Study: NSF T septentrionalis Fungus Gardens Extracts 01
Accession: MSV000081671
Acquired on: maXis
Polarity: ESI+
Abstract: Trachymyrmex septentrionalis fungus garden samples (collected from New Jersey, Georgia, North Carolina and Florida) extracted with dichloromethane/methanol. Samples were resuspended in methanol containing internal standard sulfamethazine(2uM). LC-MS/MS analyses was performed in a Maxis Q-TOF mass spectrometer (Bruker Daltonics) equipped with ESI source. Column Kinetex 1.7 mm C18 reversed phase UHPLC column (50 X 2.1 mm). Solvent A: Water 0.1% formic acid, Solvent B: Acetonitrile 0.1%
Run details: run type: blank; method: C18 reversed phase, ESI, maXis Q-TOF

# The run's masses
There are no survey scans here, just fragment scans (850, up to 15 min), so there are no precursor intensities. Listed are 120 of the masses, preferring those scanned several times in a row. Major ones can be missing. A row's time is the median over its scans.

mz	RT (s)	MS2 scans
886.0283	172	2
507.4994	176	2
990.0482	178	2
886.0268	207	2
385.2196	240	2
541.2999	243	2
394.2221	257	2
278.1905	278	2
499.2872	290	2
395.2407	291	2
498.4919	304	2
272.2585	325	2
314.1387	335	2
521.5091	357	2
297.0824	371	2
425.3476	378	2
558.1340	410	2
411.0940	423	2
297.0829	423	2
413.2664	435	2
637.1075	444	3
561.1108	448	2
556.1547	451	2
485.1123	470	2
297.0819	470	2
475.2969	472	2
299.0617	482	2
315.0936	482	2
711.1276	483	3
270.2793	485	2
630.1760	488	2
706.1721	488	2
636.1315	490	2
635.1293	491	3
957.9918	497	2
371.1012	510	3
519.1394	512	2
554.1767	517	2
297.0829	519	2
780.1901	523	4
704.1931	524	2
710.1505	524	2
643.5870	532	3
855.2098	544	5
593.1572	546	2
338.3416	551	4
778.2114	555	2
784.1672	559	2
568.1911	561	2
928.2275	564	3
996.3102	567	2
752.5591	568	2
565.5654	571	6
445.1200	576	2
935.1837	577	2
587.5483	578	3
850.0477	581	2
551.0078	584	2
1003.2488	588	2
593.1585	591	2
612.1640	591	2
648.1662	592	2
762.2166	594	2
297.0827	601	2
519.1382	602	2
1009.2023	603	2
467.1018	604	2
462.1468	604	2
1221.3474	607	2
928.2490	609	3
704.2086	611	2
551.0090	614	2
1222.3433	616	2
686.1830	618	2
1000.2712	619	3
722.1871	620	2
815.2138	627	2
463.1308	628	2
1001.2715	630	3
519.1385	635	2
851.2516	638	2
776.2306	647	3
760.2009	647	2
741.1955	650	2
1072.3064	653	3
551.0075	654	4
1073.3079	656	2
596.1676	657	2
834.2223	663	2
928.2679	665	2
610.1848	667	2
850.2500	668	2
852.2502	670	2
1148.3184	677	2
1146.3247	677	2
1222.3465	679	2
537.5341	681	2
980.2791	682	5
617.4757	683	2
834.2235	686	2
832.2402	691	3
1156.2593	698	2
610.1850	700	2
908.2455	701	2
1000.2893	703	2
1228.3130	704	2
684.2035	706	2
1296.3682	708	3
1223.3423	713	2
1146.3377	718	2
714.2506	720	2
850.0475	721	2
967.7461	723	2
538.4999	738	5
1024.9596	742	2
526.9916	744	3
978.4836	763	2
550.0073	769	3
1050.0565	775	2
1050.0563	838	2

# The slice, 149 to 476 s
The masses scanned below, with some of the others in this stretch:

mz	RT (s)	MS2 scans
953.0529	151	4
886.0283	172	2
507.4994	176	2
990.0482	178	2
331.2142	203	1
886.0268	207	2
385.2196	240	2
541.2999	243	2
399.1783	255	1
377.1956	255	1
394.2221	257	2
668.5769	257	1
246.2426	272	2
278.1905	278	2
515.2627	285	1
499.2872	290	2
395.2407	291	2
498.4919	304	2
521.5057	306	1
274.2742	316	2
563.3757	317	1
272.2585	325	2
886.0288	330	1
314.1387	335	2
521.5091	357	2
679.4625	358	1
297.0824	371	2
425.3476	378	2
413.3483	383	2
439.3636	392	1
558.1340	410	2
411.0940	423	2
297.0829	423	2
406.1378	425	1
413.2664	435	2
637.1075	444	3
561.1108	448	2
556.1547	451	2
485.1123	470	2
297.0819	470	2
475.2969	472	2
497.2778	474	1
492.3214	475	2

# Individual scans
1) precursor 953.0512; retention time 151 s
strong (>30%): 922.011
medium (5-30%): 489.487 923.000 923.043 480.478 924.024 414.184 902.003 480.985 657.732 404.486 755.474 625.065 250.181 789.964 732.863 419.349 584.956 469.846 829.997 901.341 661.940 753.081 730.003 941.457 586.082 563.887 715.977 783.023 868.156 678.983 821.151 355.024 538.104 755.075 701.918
Precursor loses CH2O to 923.043, CH5N to 922.011.

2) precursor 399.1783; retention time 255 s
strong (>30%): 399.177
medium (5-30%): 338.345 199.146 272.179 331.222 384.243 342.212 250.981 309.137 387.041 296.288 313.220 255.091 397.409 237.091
Ion formula probably C21H28NaO6+. This ion alone may not settle the call.

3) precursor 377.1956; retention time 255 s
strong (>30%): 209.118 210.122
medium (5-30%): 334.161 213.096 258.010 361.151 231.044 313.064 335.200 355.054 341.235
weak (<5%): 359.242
Likely Bisphenol A bis(2,3-dihydroxypropyl) ether, CC(C)(c1ccc(OCC(O)CO)cc1)c1ccc(OCC(O)CO)cc1 (C21H28O6, [M+H]+). Class: Benzene and substituted derivatives.
Structure candidates for C21H28O6 [M+H]+, most likely first: Bisphenol A bis(2,3-dihydroxypropyl) ether, CC(C)(c1ccc(OCC(O)CO)cc1)c1ccc(OCC(O)CO)cc1 (0.77); something else (0.23)
Fragment ions: 209.118 C12H17O3+ (*C(C)(C)c1ccc(OCC(O)CO)cc1)

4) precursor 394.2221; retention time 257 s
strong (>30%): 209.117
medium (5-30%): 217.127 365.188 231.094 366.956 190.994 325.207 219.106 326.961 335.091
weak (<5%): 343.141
Appears at about the same time as scan 3, and the two masses fit one molecule, C21H28O6, as [M+H]+ there and [M+NH4]+ here. That would make the ion C21H32NO6+.
Fragment ions: 209.117 C12H17O3+

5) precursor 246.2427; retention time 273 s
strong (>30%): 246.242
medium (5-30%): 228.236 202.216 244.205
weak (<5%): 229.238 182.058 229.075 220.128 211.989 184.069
Ion formula probably C14H32NO2+.

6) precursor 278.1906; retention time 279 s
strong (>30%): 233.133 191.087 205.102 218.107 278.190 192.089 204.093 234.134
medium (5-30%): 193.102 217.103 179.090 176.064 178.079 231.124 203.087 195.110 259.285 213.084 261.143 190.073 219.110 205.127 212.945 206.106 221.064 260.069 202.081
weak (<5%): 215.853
Ion formula C20H24N+; adduct and structure open. A better scan would help confirm this.

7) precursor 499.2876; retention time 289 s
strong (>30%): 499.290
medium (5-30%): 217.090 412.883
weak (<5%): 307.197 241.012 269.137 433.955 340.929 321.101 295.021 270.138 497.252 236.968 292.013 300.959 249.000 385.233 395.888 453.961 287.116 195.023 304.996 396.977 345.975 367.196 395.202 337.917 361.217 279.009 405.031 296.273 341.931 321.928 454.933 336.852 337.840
Ion formula probably C24H44NaO9+. This ion alone may not settle the call.

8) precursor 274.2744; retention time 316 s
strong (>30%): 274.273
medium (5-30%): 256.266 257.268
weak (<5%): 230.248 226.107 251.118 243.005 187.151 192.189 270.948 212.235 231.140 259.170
Ion formula C16H36NO2+; adduct and structure open. A better scan would help confirm this.

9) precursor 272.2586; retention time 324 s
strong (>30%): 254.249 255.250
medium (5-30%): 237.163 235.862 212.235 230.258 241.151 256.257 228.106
Ion formula C16H34NO2+; adduct and structure open. A better scan would help confirm this. Much of the strong signal is not assigned to this ion.

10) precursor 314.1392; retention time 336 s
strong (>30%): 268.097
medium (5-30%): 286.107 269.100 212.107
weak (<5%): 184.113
Likely Coumarin 314, CCOC(=O)c1cc2cc3c4c(c2oc1=O)CCCN4CCC3 (C18H19NO4, [M+H]+). Class: Coumarins and derivatives.
Structure candidates for C18H19NO4 [M+H]+, most likely first: Coumarin 314, CCOC(=O)c1cc2cc3c4c(c2oc1=O)CCCN4CCC3 (0.82); something else (0.18)
Fragment ions: 184.113 C13H14N+; 212.107 C14H14NO+; 268.097 C16H14NO3+ loss of C2H6O; 286.107 C16H16NO4+ loss of C2H4

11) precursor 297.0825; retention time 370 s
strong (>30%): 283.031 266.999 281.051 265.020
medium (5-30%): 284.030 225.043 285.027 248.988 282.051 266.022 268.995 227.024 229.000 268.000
Likely siloxane background ion. A better scan would help confirm this.

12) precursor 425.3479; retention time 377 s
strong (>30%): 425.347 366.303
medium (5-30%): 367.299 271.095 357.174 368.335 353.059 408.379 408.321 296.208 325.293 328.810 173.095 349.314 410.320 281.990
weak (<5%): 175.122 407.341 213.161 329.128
Ion formula C23H45N4O3+; adduct and structure open. A better scan would help confirm this.

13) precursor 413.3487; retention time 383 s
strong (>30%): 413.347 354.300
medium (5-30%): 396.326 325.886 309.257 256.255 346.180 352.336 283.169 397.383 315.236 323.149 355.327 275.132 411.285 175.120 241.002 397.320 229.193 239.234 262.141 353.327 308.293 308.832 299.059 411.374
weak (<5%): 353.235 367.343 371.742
Ion formula probably C22H45N4O3+. A better scan would help confirm this.

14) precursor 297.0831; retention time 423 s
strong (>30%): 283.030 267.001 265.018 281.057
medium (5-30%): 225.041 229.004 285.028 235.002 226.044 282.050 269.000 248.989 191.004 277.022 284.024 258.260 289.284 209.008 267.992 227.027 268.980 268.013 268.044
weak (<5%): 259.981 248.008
Likely siloxane background ion. A better scan would help confirm this.

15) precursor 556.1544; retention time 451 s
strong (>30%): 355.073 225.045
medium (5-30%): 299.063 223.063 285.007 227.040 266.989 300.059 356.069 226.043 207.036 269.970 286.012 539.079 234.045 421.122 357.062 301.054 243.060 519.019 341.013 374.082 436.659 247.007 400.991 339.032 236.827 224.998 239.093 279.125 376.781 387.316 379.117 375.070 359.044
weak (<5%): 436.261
Likely siloxane background ion. A better scan would help confirm this.

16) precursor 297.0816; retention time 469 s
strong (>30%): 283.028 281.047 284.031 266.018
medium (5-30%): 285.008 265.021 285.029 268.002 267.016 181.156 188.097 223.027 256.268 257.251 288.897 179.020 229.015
Likely siloxane background ion. A better scan would help confirm this.

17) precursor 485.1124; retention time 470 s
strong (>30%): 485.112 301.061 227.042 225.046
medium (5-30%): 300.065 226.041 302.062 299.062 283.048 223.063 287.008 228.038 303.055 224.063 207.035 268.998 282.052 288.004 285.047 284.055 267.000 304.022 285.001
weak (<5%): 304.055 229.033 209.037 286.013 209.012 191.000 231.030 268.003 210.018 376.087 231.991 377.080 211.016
Likely siloxane background ion.

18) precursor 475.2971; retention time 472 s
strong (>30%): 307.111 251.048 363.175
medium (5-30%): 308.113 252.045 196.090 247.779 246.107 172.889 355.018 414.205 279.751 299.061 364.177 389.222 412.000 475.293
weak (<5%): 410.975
Ion formula probably C28H44O4P+. A better scan would help confirm this.

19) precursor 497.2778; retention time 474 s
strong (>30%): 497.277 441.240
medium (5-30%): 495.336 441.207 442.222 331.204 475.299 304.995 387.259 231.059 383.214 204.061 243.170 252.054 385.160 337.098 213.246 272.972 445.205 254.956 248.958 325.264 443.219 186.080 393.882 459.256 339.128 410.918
Ion formula probably C28H43NaO4P+. This ion alone may not settle the call.

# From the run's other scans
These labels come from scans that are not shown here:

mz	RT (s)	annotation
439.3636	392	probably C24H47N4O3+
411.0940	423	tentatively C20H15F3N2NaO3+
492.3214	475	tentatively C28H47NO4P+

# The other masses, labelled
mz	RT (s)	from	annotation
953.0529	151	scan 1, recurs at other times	unassigned (perhaps background, or a peak's tail)
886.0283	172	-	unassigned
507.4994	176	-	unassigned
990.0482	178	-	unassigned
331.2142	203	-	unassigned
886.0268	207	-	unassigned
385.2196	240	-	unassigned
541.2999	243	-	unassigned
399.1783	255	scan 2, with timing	probably [M+Na]+ of the molecule that gives 377.1956 (likely Bisphenol A bis(2,3-dihydroxypropyl) ether), usually a lab contaminant
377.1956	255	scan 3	likely Bisphenol A bis(2,3-dihydroxypropyl) ether, C21H28O6 [M+H]+, usually a lab contaminant
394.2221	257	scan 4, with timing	probably [M+NH4]+ of the molecule that gives 377.1956 (likely Bisphenol A bis(2,3-dihydroxypropyl) ether), usually a lab contaminant
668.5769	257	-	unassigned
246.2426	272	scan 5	tentatively C14H32NO2+
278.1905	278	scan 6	probably C20H24N+
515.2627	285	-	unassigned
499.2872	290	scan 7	tentatively C24H44NaO9+
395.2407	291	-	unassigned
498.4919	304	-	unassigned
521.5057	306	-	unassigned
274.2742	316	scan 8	probably C16H36NO2+
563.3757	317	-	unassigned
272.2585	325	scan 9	probably C16H34NO2+ (the spectrum may be mixed)
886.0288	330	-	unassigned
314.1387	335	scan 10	likely Coumarin 314, C18H19NO4 [M+H]+, usually a lab contaminant
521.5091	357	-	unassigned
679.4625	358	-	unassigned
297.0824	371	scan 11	probably a siloxane background ion
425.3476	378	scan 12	probably C23H45N4O3+
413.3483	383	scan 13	tentatively C22H45N4O3+
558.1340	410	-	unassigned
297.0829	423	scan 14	probably a siloxane background ion
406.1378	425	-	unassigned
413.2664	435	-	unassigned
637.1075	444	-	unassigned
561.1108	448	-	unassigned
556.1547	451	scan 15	probably a siloxane background ion
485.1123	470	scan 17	probably a siloxane background ion
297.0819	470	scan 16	probably a siloxane background ion
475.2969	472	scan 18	tentatively C28H44O4P+
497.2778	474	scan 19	tentatively C28H43NaO4P+

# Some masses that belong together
- At 255 s, 3 masses probably come from one molecule, likely Bisphenol A bis(2,3-dihydroxypropyl) ether (C21H28O6), usually a lab contaminant: 377.1956 [M+H]+, 399.1783 [M+Na]+ and 394.2221 [M+NH4]+.